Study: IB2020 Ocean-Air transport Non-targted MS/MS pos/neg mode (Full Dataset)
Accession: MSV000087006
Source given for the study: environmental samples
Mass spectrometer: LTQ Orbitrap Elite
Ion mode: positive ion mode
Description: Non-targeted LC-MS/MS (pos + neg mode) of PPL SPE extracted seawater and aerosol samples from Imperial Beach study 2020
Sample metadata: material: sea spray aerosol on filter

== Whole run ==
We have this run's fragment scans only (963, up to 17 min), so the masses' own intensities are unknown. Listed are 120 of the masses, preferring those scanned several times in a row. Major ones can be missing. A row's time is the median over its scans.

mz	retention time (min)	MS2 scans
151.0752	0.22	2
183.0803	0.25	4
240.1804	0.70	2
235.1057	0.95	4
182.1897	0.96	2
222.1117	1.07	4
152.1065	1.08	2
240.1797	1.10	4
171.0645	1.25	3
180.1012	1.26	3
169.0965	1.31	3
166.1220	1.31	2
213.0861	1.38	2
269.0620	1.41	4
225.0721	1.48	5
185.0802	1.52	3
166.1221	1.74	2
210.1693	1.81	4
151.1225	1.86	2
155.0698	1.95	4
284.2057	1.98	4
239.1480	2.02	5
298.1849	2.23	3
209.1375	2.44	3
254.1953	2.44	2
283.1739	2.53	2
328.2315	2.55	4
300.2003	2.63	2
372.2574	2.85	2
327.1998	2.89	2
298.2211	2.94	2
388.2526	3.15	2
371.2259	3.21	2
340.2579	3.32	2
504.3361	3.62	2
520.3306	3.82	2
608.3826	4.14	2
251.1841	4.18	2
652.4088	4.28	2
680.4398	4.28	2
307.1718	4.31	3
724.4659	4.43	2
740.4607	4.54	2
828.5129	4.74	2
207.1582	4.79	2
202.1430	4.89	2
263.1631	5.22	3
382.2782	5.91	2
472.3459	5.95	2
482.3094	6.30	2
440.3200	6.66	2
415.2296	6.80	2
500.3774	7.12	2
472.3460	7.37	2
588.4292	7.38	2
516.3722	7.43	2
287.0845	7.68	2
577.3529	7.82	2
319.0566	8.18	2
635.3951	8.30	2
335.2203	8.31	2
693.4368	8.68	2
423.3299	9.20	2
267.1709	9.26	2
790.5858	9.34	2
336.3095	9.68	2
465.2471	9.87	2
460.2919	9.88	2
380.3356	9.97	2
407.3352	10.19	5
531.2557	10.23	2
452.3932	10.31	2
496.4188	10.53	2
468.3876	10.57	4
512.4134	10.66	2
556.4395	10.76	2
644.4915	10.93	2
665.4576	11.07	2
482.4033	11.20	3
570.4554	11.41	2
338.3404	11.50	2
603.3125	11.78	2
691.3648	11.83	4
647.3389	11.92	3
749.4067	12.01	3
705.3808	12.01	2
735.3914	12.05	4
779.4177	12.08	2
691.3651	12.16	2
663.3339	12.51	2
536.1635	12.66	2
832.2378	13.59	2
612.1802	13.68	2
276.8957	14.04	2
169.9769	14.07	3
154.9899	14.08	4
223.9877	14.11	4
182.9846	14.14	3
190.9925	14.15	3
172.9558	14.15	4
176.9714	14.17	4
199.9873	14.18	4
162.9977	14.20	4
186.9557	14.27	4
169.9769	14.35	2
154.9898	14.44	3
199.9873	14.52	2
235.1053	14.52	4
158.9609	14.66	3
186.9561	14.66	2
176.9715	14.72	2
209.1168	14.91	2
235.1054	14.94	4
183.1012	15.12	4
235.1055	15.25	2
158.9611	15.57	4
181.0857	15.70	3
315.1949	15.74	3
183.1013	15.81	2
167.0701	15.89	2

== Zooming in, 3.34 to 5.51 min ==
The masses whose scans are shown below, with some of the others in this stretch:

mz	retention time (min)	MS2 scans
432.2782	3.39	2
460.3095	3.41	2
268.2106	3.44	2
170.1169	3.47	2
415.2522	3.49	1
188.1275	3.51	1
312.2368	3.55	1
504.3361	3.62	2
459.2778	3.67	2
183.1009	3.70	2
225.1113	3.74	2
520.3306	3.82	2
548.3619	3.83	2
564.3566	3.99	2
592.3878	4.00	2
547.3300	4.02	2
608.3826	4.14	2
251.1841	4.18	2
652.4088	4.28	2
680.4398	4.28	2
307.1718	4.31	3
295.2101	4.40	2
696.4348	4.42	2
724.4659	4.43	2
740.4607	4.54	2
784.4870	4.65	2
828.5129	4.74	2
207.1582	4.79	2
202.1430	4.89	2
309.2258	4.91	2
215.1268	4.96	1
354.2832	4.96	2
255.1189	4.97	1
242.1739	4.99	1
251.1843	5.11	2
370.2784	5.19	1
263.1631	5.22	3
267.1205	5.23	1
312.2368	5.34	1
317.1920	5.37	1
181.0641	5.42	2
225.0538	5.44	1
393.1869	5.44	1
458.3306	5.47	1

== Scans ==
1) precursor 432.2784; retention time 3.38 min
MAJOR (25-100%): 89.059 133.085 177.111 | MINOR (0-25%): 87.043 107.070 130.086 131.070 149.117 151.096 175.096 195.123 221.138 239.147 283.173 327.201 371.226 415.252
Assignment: Likely Nonaethylene glycol, OCCOCCOCCOCCOCCOCCOCCOCCOCCO (C18H38O10, [M+NH4]+). Confidence 0.88.
Peaks:
- m/z 87.043 C4H7O2+
- m/z 89.059 C4H9O2+ from *CCOCCO
- m/z 107.070 C4H11O3+ from *OCCOCCO
- m/z 133.085 C6H13O3+ from *CCOCCOCCO
- m/z 177.111 C8H17O4+ from *CCOCCOCCOCCO
- m/z 415.252 C18H39O10+ (loss of NH3)
Candidates for C18H38O10 [M+NH4]+, with the chance of each:
- 0.88 Nonaethylene glycol, OCCOCCOCCOCCOCCOCCOCCOCCOCCO
- 0.12 none of these

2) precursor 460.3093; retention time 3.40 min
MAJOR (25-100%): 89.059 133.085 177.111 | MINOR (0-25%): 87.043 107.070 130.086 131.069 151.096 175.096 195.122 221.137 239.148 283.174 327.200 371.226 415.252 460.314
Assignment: Tentatively PEG-10EO, CCOCCOCCOCCOCCOCCOCCOCCOCCOCCO (C20H42O10, [M+NH4]+). Confidence 0.54.
Peaks:
- m/z 87.043 C4H7O2+
- m/z 89.059 C4H9O2+
- m/z 107.070 C4H11O3+
- m/z 133.085 C6H13O3+
- m/z 177.111 C8H17O4+
- m/z 221.137 C10H21O5+
- m/z 415.252 C18H39O10+ (loss of C2H7N)
- m/z 460.314 C20H46NO10+ (precursor)
Candidates for C20H42O10 [M+NH4]+, with the chance of each:
- 0.54 PEG-10EO, CCOCCOCCOCCOCCOCCOCCOCCOCCOCCO
- 0.46 none of these

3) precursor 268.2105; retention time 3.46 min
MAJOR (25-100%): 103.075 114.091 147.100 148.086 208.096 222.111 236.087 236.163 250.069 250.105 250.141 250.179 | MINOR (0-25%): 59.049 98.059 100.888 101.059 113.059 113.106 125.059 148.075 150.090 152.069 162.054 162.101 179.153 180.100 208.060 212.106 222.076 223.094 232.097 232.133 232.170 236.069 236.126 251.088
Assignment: Low-mass fragments fit 113.106 C6H13N2+, 59.049 C3H7O+.

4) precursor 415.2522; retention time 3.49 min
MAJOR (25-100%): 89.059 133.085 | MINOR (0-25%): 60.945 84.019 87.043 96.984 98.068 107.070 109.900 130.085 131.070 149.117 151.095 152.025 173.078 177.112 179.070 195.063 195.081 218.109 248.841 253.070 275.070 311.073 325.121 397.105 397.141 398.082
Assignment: Tentatively Nonaethylene glycol, OCCOCCOCCOCCOCCOCCOCCOCCOCCO (C18H38O10, [M+H]+). Confidence 0.59. Likely class: Organooxygen compounds.
Peaks:
- m/z 87.043 C4H7O2+
- m/z 89.059 C4H9O2+
- m/z 107.070 C4H11O3+
- m/z 133.085 C6H13O3+
- m/z 177.112 C8H17O4+
Candidates for C18H38O10 [M+H]+, with the chance of each:
- 0.59 Nonaethylene glycol, OCCOCCOCCOCCOCCOCCOCCOCCOCCO
- 0.41 none of these

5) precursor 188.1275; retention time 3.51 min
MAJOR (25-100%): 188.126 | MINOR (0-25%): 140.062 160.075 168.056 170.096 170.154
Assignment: Ion formula C9H18NO3+; adduct and structure open. This scan alone may not settle the call.

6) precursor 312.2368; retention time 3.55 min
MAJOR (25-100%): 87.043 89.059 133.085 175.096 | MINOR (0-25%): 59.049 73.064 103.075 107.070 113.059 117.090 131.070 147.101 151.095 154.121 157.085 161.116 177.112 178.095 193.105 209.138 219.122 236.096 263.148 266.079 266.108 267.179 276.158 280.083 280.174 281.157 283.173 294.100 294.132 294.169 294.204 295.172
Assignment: Likely formula C14H30O6 ([M+NH4]+, ion C14H34NO6+). Confidence 0.74.
Peaks:
- m/z 87.043 C4H7O2+
- m/z 89.059 C4H9O2+
- m/z 103.075 C5H11O2+
- m/z 117.090 C6H13O2+
- m/z 131.070 C6H11O3+
- m/z 133.085 C6H13O3+
- m/z 147.101 C7H15O3+
- m/z 157.085 C8H13O3+
- m/z 209.138 C9H21O5+
- m/z 267.179 C12H27O6+ (loss of C2H7N)

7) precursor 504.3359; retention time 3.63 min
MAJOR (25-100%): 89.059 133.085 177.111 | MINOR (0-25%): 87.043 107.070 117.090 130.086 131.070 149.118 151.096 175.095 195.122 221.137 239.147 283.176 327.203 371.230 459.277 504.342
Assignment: Tentatively CCOCCOCCOCCOCCOCCOCCOCCOCCOCCOCCO (C22H46O11, [M+NH4]+). Confidence 0.64.
Peaks:
- m/z 87.043 C4H7O2+
- m/z 89.059 C4H9O2+
- m/z 107.070 C4H11O3+
- m/z 133.085 C6H13O3+
- m/z 177.111 C8H17O4+
- m/z 459.277 C20H43O11+ (loss of C2H7N)
Candidates for C22H46O11 [M+NH4]+, with the chance of each:
- 0.64 CCOCCOCCOCCOCCOCCOCCOCCOCCOCCOCCO
- 0.03 OCCOCCOCCOCCOCCCCOCCOCCOCCOCCOCCO
- 0.33 none of these

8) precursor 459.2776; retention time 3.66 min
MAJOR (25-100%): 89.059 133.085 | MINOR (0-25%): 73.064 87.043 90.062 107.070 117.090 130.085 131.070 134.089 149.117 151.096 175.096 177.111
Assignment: Likely decaethylene glycol, OCCOCCOCCOCCOCCOCCOCCOCCOCCOCCO (C20H42O11, [M+H]+). Confidence 0.72.
Peaks:
- m/z 87.043 C4H7O2+
- m/z 89.059 C4H9O2+ from *CCOCCO
- m/z 107.070 C4H11O3+ from *OCCOCCO
- m/z 133.085 C6H13O3+ from *CCOCCOCCO
- m/z 177.111 C8H17O4+ from *CCOCCOCCOCCO
Candidates for C20H42O11 [M+H]+, with the chance of each:
- 0.72 decaethylene glycol, OCCOCCOCCOCCOCCOCCOCCOCCOCCOCCO
- 0.28 none of these

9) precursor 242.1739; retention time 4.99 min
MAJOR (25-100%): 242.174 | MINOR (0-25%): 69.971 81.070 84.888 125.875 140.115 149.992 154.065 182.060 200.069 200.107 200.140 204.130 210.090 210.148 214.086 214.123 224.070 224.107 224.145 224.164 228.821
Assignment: Mass differences fit H2O to 224.164, CH4O to 210.148. Low-mass fragments fit 81.070 C6H9+.

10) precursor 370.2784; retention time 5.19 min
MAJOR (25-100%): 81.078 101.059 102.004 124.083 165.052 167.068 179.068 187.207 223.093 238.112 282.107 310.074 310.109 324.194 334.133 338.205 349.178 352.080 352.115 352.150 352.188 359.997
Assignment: Tentative composition C17H40NO7+. Another ion of the same compound would help confirm this.

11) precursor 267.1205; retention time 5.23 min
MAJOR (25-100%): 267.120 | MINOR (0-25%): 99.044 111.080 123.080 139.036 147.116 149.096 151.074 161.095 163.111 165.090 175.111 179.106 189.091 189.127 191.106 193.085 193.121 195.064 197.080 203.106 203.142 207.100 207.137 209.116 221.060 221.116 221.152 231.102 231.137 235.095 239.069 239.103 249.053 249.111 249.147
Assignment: Tentative composition C14H19O5+. This scan alone may not settle the call. Confidence 0.67.
Peaks:
- m/z 99.044 C5H7O2+
- m/z 111.080 C7H11O+
- m/z 123.080 C8H11O+
- m/z 147.116 C11H15+
- m/z 149.096 C10H13O+
- m/z 151.074 C9H11O2+
- m/z 161.095 C11H13O+
- m/z 163.111 C11H15O+
- m/z 165.090 C10H13O2+
- m/z 175.111 C12H15O+ (loss of C2H4O4)
- m/z 179.106 C11H15O2+ (loss of C3H4O3)
- m/z 189.091 C12H13O2+ (loss of C2H6O3)
- m/z 189.127 C13H17O+ (loss of CH2O4)
- m/z 191.106 C12H15O2+ (loss of C2H4O3)
- m/z 193.085 C11H13O3+ (loss of C3H6O2)
- m/z 193.121 C12H17O2+ (loss of C2H2O3)
- m/z 195.064 C10H11O4+ (loss of C4H8O)
- m/z 197.080 C10H13O4+ (loss of C4H6O)
- m/z 203.106 C13H15O2+ (loss of CH2O2 + H2O)
- m/z 207.100 C12H15O3+ (loss of C2H4O2)
- m/z 209.116 C12H17O3+ (loss of C2H2O2)
- m/z 221.116 C13H17O3+ (loss of CH2O2)
- m/z 235.095 C13H15O4+ (loss of CH4O)
- m/z 249.111 C14H17O4+ (loss of H2O)
- m/z 267.120 C14H19O5+ (precursor)

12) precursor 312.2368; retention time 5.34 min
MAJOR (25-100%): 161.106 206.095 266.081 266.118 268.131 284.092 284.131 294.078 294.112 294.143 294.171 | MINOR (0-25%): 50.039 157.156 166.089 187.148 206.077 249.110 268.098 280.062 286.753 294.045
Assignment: Ion formula C14H34NO6+; adduct and structure open. This scan alone may not settle the call.

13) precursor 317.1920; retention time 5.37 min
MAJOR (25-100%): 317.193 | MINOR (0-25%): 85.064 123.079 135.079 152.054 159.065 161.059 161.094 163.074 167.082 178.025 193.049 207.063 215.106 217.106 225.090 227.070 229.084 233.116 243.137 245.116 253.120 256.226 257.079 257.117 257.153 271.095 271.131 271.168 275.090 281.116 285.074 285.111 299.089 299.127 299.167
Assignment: Ion formula C14H30NaO6+; adduct and structure open. Another ion of the same compound would help confirm this.

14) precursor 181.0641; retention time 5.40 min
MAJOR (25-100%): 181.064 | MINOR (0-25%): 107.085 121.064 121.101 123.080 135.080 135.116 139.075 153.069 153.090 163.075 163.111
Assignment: Ion formula C13H9O+; adduct and structure open. Possibly formed in the source.

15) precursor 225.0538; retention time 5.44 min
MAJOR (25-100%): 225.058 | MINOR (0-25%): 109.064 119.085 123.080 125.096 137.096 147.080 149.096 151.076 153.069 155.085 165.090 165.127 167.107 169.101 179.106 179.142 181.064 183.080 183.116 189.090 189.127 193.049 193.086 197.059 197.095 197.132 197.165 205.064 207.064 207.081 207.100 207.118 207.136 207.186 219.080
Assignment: Mass differences fit CO to 197.059, CO2 to 181.064. Low-mass fragments fit 153.069 C12H9+.

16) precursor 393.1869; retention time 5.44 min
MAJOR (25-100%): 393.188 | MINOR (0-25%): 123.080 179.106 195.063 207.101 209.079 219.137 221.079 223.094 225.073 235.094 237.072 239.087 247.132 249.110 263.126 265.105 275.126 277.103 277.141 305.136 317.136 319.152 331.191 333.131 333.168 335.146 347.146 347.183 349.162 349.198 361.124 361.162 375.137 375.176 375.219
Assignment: Tentative composition C19H30NaO7+. This scan alone may not settle the call. Confidence 0.77.
Peaks:
- m/z 123.080 C8H11O+
- m/z 179.106 C11H15O2+
- m/z 207.101 C12H15O3+
- m/z 219.137 C14H19O2+
- m/z 221.079 C12H13O4+
- m/z 223.094 C10H16NaO4+
- m/z 237.072 C10H14NaO5+
- m/z 239.087 C10H16NaO5+
- m/z 247.132 C15H19O3+
- m/z 249.110 C14H17O4+
- m/z 263.126 C15H19O4+
- m/z 275.126 C16H19O4+
- m/z 277.103 C13H18NaO5+
- m/z 277.141 C16H21O4+
- m/z 305.136 C17H21O5+
- m/z 319.152 C18H23O5+
- m/z 333.168 C19H25O5+
- m/z 347.146 C17H24NaO6+ (loss of C2H6O)
- m/z 375.176 C19H28NaO6+ (loss of H2O)
- m/z 393.188 C19H30NaO7+ (precursor)

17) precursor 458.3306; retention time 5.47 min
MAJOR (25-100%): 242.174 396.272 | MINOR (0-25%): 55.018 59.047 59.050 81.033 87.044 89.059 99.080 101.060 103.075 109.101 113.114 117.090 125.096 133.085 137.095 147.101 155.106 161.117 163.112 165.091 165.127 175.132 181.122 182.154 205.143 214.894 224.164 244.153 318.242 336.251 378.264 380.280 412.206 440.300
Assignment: Tentative composition C21H48NO9+. Confidence 0.79. Likely class: Organooxygen compounds. This scan alone may not settle the call.
Peaks:
- m/z 59.050 C3H7O+
- m/z 89.059 C4H9O2+
- m/z 103.075 C5H11O2+
- m/z 117.090 C6H13O2+
- m/z 133.085 C6H13O3+
- m/z 137.095 C9H13O+
- m/z 147.101 C7H15O3+
- m/z 155.106 C9H15O2+
- m/z 161.117 C8H17O3+
- m/z 175.132 C9H19O3+
- m/z 224.164 C13H22NO2+
- m/z 242.174 C13H24NO3+

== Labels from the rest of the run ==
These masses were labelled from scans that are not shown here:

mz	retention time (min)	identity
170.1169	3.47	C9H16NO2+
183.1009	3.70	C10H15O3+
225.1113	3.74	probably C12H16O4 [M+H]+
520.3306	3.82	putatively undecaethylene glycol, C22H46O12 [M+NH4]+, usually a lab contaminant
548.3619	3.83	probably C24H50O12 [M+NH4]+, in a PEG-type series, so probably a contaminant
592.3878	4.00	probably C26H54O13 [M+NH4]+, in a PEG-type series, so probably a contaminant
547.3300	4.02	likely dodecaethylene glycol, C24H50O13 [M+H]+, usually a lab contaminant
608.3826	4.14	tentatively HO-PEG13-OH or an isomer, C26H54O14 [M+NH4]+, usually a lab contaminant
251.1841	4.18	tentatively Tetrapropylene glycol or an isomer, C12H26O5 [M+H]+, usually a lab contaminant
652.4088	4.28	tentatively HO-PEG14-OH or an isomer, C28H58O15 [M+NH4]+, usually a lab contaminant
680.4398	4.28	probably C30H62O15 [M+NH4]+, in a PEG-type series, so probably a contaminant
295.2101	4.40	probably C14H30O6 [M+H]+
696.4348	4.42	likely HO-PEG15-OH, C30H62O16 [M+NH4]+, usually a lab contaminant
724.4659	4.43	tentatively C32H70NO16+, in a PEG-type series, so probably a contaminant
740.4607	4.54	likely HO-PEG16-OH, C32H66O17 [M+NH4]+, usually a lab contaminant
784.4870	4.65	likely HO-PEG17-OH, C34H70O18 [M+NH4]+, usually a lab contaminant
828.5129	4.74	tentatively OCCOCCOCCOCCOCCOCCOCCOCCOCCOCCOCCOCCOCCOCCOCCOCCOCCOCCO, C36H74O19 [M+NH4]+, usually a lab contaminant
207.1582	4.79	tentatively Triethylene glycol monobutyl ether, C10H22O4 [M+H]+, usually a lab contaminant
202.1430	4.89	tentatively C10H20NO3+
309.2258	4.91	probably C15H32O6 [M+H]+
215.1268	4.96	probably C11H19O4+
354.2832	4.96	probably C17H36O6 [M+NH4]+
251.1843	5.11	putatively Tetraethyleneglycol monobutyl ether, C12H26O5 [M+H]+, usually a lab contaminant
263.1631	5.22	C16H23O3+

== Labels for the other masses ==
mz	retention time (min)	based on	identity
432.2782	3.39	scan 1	likely Nonaethylene glycol, C18H38O10 [M+NH4]+, usually a lab contaminant
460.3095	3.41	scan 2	tentatively PEG-10EO, C20H42O10 [M+NH4]+, usually a lab contaminant
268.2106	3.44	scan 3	unknown
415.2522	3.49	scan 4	tentatively Nonaethylene glycol, C18H38O10 [M+H]+, usually a lab contaminant
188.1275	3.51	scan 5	probably C9H18NO3+
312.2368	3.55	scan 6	probably C14H30O6 [M+NH4]+
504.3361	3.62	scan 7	tentatively CCOCCOCCOCCOCCOCCOCCOCCOCCOCCOCCO, C22H46O11 [M+NH4]+, usually a lab contaminant
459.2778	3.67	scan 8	likely decaethylene glycol, C20H42O11 [M+H]+, usually a lab contaminant
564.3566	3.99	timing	probably [M+NH4]+ of the molecule that gives 547.3300 (likely dodecaethylene glycol), usually a lab contaminant
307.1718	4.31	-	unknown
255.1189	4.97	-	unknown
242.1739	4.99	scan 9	unknown
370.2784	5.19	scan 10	tentatively C17H40NO7+
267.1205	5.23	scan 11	tentatively C14H19O5+
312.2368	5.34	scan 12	probably C14H34NO6+
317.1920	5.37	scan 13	probably C14H30NaO6+
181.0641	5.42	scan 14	probably C13H9O+
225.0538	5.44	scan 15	unknown
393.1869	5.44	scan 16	tentatively C19H30NaO7+
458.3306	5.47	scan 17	tentatively C21H48NO9+

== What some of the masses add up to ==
- At 4.02 min, 2 masses probably come from one molecule, likely dodecaethylene glycol (C24H50O13), usually a lab contaminant: 547.3300 [M+H]+ and 564.3566 [M+NH4]+.